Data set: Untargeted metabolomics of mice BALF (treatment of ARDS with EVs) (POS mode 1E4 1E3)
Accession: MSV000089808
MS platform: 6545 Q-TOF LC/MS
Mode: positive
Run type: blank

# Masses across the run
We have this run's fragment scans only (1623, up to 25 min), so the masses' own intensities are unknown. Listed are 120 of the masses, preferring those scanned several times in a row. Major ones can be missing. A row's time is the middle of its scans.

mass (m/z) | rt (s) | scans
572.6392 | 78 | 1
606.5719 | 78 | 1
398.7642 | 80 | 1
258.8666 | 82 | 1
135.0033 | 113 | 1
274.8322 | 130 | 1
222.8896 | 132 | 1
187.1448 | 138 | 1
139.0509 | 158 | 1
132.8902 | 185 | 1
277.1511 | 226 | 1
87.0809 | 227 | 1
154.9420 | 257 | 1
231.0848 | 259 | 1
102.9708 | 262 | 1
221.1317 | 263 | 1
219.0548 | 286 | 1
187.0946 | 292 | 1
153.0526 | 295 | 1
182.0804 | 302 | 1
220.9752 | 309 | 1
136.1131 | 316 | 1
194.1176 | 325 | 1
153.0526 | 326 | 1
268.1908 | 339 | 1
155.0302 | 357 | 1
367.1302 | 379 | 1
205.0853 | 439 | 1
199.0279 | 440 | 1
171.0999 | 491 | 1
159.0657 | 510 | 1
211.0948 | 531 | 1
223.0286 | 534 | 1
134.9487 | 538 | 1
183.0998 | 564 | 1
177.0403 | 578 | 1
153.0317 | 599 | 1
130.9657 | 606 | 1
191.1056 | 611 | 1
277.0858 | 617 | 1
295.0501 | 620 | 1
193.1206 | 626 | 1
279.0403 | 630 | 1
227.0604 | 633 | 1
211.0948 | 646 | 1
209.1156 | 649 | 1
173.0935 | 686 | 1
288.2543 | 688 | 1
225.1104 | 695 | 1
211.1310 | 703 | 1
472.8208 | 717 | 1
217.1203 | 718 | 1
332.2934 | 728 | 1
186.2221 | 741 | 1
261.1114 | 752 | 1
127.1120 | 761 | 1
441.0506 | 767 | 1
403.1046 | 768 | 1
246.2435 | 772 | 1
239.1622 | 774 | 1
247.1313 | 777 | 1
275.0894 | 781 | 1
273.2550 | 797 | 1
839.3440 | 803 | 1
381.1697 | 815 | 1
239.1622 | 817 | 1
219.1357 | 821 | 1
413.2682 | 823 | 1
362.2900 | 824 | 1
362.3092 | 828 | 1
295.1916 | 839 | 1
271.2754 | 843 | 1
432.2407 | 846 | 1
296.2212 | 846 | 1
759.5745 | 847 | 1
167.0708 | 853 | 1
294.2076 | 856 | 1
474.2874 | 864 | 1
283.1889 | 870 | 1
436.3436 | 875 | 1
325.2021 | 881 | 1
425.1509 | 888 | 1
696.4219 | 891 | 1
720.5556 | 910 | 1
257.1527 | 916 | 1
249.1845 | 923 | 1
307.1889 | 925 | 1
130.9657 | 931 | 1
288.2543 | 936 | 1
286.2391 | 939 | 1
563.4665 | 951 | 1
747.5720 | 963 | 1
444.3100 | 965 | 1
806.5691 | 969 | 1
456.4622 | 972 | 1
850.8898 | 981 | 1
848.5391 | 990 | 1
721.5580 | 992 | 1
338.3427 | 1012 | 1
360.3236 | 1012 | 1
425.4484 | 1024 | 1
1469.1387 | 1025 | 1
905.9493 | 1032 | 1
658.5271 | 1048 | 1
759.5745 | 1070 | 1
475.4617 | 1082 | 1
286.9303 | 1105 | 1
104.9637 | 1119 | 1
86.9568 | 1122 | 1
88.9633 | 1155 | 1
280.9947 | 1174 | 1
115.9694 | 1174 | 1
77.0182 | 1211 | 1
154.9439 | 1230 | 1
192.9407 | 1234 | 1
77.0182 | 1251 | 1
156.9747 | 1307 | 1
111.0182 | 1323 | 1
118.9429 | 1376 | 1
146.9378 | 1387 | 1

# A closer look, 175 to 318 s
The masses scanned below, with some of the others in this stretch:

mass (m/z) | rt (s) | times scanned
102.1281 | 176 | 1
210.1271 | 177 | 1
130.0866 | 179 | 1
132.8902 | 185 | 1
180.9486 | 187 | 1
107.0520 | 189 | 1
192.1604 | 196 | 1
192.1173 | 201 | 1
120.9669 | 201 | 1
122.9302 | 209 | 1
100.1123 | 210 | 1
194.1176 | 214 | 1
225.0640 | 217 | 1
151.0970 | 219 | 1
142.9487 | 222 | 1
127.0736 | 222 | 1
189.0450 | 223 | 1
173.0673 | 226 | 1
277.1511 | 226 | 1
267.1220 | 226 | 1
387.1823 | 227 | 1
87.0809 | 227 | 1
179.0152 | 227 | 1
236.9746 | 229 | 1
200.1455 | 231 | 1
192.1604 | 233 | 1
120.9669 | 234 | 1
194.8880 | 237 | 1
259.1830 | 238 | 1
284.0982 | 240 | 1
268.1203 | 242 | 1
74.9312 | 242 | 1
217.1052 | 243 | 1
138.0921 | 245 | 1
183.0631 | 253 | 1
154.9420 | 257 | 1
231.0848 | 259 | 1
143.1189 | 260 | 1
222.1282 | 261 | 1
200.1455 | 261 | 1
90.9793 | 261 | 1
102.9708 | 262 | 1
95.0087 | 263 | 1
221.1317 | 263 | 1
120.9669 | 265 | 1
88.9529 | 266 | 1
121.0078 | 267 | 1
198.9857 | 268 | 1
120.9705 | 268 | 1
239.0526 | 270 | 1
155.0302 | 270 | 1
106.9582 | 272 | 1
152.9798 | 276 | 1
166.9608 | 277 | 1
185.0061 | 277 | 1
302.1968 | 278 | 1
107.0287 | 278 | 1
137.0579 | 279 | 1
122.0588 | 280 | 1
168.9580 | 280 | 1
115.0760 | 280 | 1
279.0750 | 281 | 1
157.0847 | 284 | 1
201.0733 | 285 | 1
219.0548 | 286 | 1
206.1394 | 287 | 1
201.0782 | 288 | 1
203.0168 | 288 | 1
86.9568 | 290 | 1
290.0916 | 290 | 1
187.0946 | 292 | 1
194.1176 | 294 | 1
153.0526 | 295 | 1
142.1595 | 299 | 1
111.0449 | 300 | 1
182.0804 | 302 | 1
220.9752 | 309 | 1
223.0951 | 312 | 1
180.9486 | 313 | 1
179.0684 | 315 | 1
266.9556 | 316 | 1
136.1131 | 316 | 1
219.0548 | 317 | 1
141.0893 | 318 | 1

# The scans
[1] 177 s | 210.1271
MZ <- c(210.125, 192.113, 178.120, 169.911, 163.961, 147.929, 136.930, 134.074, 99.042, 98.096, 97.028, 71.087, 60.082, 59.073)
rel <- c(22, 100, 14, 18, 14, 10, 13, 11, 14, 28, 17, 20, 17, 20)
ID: No confident match or formula.

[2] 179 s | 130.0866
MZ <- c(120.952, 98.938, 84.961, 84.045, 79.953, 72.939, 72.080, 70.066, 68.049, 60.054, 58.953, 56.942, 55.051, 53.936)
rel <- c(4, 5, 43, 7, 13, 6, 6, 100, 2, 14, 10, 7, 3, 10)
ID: Likely formula C6H11NO2 ([M+H]+, ion C6H12NO2+). (p = 0.72).
Peak formulas, by exact mass:
  70.066 = C4H8N+ (loss of C2H4O2)
  72.080 = C4H10N+ (loss of C2H2O2)
  84.045 = C4H6NO+ (loss of C2H6O)
Ranked candidates for C6H11NO2 [M+H]+:
  O=C(O)CC1CCCN1 (0.10)
  Methyl D-prolinate, COC(=O)C1CCCN1 (0.04)
  other (0.86)

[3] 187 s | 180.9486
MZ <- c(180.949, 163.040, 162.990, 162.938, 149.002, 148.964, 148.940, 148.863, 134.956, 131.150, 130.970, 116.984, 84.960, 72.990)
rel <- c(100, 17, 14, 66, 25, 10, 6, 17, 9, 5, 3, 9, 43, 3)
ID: Reads as inorganic or metal-containing ion. This scan alone may not settle the call. (p = 0.78)

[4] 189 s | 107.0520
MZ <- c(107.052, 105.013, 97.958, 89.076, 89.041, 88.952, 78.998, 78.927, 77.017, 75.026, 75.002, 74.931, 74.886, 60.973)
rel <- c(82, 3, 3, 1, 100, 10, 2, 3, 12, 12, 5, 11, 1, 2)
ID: Likely formula C4H10OS ([M+H]+, ion C4H11OS+). (p = 0.99).
Peak formulas, by exact mass:
  75.026 = C3H7S+ (loss of CH4O)
  89.041 = C4H9S+ (loss of H2O)
  107.052 = C4H11OS+ (precursor)
Ranked candidates for C4H10OS [M+H]+:
  Methionol, CSCCCO (0.41)
  2-ethylsulfanylethanol, CCSCCO (0.07)
  CC(C)=[SH](C)=O (0.03)
  CC=S(C)(C)=O (0.03)
  other (0.46)

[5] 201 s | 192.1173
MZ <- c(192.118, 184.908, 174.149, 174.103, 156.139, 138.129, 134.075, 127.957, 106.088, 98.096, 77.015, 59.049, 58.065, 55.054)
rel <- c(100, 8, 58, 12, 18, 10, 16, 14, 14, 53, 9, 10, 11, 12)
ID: Losses from the precursor: HCl to 156.139.

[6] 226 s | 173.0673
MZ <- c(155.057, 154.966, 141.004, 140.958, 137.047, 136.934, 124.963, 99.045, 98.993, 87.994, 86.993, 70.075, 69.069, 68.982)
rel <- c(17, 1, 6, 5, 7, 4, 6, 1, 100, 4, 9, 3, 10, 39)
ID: Losses from the precursor: H2O to 155.057.

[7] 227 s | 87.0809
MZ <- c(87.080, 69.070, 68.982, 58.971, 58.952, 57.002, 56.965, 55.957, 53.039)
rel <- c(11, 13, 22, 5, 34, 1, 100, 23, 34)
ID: Likely formula C5H10O ([M+H]+, ion C5H11O+). Some main peaks are unassigned, so the spectrum may be mixed.

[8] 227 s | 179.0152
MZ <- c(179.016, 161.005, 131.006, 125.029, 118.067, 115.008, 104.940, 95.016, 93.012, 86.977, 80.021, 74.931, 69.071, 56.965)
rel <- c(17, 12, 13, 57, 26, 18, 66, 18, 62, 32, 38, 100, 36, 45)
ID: Losses from the precursor: H2O to 161.005.

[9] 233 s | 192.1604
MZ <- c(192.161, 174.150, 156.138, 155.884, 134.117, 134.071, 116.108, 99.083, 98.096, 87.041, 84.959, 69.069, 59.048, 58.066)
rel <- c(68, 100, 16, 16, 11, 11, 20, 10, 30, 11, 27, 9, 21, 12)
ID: Likely formula C9H21NO3 ([M+H]+, ion C9H22NO3+). (p = 0.90).
Peak formulas, by exact mass:
  58.066 = C3H8N+
  59.048 = C3H7O+
  69.069 = C5H9+
  98.096 = C6H12N+
  116.108 = C6H14NO+ (loss of C3H8O2)
  134.117 = C6H16NO2+ (loss of C3H6O)
  156.138 = C9H18NO+ (loss of 2 H2O)
  174.150 = C9H20NO2+ (loss of H2O)
  192.161 = C9H22NO3+ (precursor)
Ranked candidates for C9H21NO3 [M+H]+:
  Triisopropanolamine, CC(O)CN(CC(C)O)CC(C)O (0.29)
  other (0.71)

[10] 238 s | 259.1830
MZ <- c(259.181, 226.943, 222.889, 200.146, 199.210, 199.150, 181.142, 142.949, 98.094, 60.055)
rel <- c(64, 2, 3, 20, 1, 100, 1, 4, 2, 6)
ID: Formula candidates: C16H23N2O+, score 0.20.

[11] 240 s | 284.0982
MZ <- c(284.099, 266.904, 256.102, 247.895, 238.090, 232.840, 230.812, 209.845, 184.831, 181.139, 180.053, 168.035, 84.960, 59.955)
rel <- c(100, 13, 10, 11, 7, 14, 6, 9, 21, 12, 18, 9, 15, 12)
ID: Losses from the precursor: CO to 256.102, CH2O2 to 238.090.

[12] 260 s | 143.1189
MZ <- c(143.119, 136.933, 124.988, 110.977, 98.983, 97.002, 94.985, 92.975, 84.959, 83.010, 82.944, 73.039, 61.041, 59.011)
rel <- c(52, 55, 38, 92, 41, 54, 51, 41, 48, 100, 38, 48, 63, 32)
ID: Best ion formula, uncertain: C7H15N2O+. This scan alone may not settle the call. Some main peaks are unassigned, so the spectrum may be mixed.

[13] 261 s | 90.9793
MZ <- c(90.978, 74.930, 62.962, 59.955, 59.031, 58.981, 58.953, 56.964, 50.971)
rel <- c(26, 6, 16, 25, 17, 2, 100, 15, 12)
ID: Reads as inorganic or metal-containing ion. (p = 0.80)

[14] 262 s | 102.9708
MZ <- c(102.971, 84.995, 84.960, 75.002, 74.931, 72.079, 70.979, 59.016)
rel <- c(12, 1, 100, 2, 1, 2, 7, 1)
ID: Reads as inorganic or metal-containing ion. (p = 0.80)

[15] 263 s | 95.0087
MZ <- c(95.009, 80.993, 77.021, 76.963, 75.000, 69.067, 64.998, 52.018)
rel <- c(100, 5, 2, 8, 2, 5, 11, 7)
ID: Losses from the precursor: CH2O to 64.998.

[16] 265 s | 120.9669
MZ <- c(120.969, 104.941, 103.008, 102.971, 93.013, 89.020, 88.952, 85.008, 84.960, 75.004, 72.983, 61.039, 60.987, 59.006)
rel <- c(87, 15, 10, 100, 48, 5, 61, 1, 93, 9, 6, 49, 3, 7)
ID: Reads as inorganic or metal-containing ion. (p = 0.80)

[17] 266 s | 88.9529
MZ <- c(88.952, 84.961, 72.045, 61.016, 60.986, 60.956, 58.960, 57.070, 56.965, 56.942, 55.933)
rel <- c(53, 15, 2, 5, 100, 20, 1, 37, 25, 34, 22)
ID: Reads as inorganic or metal-containing ion. (p = 0.80)

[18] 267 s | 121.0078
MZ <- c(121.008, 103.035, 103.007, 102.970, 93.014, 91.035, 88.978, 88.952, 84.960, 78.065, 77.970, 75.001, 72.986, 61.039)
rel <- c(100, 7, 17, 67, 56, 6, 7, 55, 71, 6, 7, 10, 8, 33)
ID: Reads as inorganic or metal-containing ion. (p = 0.80)

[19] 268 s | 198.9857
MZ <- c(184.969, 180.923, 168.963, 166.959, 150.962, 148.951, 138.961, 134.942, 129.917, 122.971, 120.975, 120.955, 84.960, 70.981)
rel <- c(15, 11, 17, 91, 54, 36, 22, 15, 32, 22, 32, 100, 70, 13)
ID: Reads as inorganic or metal-containing ion. This scan alone may not settle the call. (p = 0.78)

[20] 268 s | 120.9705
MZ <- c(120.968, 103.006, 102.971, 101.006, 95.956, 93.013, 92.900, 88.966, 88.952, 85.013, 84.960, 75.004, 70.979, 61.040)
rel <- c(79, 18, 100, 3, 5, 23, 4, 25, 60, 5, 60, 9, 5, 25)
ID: Reads as inorganic or metal-containing ion. (p = 0.80)

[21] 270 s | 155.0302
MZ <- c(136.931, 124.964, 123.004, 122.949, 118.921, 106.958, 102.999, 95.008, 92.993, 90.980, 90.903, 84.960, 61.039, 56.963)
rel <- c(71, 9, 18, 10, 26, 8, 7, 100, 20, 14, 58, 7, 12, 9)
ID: Reads as inorganic or metal-containing ion. This scan alone may not settle the call. (p = 0.78)

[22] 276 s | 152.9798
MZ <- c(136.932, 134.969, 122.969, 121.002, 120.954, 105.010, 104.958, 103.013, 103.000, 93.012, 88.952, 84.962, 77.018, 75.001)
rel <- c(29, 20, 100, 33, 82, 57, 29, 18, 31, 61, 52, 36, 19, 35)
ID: Reads as inorganic or metal-containing ion. (p = 0.80)

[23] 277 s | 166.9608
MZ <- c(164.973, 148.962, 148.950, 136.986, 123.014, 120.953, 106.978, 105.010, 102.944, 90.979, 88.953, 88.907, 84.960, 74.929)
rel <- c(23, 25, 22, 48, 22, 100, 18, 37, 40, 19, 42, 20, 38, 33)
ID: Reads as inorganic or metal-containing ion. (p = 0.80)

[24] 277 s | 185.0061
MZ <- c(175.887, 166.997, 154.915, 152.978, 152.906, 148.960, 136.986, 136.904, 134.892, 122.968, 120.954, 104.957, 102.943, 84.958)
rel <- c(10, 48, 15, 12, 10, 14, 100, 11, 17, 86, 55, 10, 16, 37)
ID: Reads as inorganic or metal-containing ion. (p = 0.80)

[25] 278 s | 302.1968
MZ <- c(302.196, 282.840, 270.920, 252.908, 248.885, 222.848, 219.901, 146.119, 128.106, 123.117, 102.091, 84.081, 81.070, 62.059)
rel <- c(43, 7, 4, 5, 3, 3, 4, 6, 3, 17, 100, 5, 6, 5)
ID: Tentatively CC1(C)CC(OC(=O)CCC(=O)O)CC(C)(C)N1CCO (C15H27NO5, [M+H]+). (p = 0.62).
Peak formulas, by exact mass:
  62.059 = C2H8NO+
  81.070 = C6H9+
  84.081 = C5H10N+
  102.091 = C5H12NO+
  123.117 = C9H15+
  146.119 = C7H16NO2+
  302.196 = C15H28NO5+ (precursor)
Ranked candidates for C15H27NO5 [M+H]+:
  CC1(C)CC(OC(=O)CCC(=O)O)CC(C)(C)N1CCO (0.62)
  CC1(C)CC(O)CC(C)(C)N1CCOC(=O)CCC(=O)O (0.05)
  CCON1C(C)(C)CC(OC(=O)CCC(=O)O)CC1(C)C (0.04)
  CC(O)N1C(C)(C)CC(OC(=O)CCC(=O)O)CC1(C)C (0.03)
  other (0.26)

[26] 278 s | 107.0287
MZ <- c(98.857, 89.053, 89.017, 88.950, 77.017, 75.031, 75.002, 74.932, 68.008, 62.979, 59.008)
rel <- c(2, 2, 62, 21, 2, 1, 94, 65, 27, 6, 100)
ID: Losses from the precursor: H2O to 89.017, CH4O to 75.002.

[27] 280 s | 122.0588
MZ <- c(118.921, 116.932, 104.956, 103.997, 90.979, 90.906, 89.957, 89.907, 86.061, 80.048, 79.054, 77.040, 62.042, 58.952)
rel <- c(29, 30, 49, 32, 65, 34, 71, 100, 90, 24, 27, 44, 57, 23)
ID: Best ion formula, uncertain: C5H9NNaO+. Another ion of the same compound would help confirm this. Some main peaks are unassigned, so the spectrum may be mixed.

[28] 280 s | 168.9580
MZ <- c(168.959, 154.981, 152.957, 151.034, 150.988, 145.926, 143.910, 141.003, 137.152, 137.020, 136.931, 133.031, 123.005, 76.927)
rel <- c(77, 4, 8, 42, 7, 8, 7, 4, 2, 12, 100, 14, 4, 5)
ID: Reads as inorganic or metal-containing ion. This scan alone may not settle the call. (p = 0.78)

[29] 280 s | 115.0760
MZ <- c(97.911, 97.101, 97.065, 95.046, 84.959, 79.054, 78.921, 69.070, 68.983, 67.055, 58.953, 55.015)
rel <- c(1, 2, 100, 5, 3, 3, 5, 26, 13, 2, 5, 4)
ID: Likely formula C6H10O2 ([M+H]+, ion C6H11O2+). (p = 0.98).
Peak formulas, by exact mass:
  69.070 = C5H9+ (loss of CH2O2)
  97.065 = C6H9O+ (loss of H2O)
Ranked candidates for C6H10O2 [M+H]+:
  2-Hexenoic acid, CCCC=CC(=O)O (0.14)
  Gamma-Caprolactone, CCC1CCC(=O)O1 (0.09)
  4-Methyl-2-pentenoic acid, CC(C)C=CC(=O)O (0.07)
  Hexane-2,5-dione, CC(=O)CCC(C)=O (0.07)
  3-methyl-2Z-pentenoic acid, CCC(C)=CC(=O)O (0.04)
  other (0.59)

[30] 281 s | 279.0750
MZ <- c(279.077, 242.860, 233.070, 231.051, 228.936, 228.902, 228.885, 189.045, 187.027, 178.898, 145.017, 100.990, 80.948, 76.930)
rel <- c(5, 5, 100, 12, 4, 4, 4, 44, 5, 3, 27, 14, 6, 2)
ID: Reads as metal adduct ion. (p = 0.82)

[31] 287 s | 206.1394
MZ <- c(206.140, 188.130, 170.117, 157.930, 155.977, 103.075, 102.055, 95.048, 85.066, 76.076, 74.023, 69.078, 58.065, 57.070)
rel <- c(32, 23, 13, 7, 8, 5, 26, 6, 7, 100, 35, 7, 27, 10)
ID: [M+H]+ of C9H19NO4. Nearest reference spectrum Dexpanthenol, CC(C)(CO)C(O)C(=O)NCCCO; the fit is partial, so an isomer is as likely. Belongs to Fatty Acyls.
Peak formulas, by exact mass:
  57.070 = C4H9+
  58.065 = C3H8N+
  74.023 = C2H4NO2+
  76.076 = C3H10NO+
  85.066 = C5H9O+
  95.048 = C6H7O+
  102.055 = C4H8NO2+
  103.075 = C5H11O2+
  170.117 = C9H16NO2+ (loss of 2 H2O)
  188.130 = C9H18NO3+ (loss of H2O)
  206.140 = C9H20NO4+ (precursor)

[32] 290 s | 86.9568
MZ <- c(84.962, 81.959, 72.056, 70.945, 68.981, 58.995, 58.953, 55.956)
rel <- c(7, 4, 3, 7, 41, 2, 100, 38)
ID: Reads as inorganic or metal-containing ion. (p = 0.80)

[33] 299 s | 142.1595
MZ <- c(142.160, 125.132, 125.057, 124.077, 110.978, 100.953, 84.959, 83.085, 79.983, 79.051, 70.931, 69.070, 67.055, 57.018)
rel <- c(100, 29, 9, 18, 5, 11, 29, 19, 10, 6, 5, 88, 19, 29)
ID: Ion formula C9H20N+; adduct and structure open. (p = 1.00). Class: Organonitrogen compounds.
Peak formulas, by exact mass:
  67.055 = C5H7+
  69.070 = C5H9+ (loss of C4H11N)
  83.085 = C6H11+ (loss of C3H9N)
  125.132 = C9H17+ (loss of NH3)
  142.160 = C9H20N+ (precursor)

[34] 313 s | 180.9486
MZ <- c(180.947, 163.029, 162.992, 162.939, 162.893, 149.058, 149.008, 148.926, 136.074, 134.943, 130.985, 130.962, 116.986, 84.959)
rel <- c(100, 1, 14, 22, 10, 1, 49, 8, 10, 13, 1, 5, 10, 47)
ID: Reads as inorganic or metal-containing ion. (p = 0.80)

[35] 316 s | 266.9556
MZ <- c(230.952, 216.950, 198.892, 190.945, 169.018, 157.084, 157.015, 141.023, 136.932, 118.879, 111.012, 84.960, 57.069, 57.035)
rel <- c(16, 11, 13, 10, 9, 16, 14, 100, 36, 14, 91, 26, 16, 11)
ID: Losses from the precursor: C5H8 to 198.892.

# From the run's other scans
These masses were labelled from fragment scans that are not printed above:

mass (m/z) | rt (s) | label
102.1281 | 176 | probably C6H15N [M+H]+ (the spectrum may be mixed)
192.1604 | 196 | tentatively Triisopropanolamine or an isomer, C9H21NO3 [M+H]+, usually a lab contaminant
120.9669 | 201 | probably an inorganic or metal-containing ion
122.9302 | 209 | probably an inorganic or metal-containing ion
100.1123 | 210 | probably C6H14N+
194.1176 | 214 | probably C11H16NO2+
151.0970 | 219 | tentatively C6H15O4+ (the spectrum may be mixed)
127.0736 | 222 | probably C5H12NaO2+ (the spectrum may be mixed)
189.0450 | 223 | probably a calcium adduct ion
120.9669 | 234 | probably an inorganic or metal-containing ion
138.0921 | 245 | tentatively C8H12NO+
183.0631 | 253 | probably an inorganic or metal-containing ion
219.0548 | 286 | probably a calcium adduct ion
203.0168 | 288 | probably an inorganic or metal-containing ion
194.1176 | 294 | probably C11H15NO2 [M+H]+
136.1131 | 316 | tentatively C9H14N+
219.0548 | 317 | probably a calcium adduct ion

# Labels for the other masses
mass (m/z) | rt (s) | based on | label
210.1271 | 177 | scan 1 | no label
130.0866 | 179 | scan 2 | probably C6H11NO2 [M+H]+
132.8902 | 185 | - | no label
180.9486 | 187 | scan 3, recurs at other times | probably an inorganic or metal-containing ion (perhaps background, or a peak's tail)
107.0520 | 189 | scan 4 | probably C4H10OS [M+H]+
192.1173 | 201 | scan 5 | no label
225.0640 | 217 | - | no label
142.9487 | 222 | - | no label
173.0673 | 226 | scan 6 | no label
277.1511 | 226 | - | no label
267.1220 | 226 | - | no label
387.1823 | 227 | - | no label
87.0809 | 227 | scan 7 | probably C5H10O [M+H]+ (the spectrum may be mixed)
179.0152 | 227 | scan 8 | no label
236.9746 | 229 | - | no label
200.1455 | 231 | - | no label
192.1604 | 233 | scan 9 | probably C9H21NO3 [M+H]+
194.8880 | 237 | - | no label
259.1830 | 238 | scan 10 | no label
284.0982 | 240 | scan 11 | no label
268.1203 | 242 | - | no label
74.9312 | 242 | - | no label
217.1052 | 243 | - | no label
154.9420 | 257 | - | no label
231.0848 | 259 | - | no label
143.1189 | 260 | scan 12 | tentatively C7H15N2O+ (the spectrum may be mixed)
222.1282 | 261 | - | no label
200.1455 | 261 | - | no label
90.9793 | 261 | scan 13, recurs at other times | probably an inorganic or metal-containing ion (perhaps background, or a peak's tail)
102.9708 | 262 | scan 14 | probably an inorganic or metal-containing ion
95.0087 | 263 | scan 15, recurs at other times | no label (perhaps background, or a peak's tail)
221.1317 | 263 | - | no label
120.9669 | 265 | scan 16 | probably an inorganic or metal-containing ion
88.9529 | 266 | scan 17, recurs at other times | probably an inorganic or metal-containing ion (perhaps background, or a peak's tail)
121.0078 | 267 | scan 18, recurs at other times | probably an inorganic or metal-containing ion (perhaps background, or a peak's tail)
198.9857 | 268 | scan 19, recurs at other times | probably an inorganic or metal-containing ion (perhaps background, or a peak's tail)
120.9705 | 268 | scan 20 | probably an inorganic or metal-containing ion
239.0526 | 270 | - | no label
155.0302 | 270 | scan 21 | probably an inorganic or metal-containing ion
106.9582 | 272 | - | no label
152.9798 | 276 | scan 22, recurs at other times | probably an inorganic or metal-containing ion (perhaps background, or a peak's tail)
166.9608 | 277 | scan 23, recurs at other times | probably an inorganic or metal-containing ion (perhaps background, or a peak's tail)
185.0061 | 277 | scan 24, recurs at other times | probably an inorganic or metal-containing ion (perhaps background, or a peak's tail)
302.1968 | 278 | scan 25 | tentatively CC1(C)CC(OC(=O)CCC(=O)O)CC(C)(C)N1CCO, C15H27NO5 [M+H]+, usually a lab contaminant
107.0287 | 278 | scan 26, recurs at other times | no label (perhaps background, or a peak's tail)
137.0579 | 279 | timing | probably [M+Na]+ of the molecule that gives 115.0760 (C6H10O2)
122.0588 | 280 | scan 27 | tentatively C5H9NNaO+ (the spectrum may be mixed)
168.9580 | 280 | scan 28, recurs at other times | probably an inorganic or metal-containing ion (perhaps background, or a peak's tail)
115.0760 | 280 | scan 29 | probably C6H10O2 [M+H]+
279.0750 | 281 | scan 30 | probably a metal adduct ion
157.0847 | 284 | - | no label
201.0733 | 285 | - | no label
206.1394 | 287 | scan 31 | tentatively Dexpanthenol or an isomer, C9H19NO4 [M+H]+
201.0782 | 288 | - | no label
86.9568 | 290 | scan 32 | probably an inorganic or metal-containing ion
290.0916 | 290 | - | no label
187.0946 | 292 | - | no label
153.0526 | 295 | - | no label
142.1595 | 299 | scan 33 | C9H20N+
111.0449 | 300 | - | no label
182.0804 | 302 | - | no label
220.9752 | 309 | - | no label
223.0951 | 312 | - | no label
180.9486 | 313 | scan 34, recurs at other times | probably an inorganic or metal-containing ion (perhaps background, or a peak's tail)
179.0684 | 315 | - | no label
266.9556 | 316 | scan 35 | no label
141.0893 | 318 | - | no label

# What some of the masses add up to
- At 280 s, 2 masses probably come from one molecule, C6H10O2: 115.0760 [M+H]+ and 137.0579 [M+Na]+.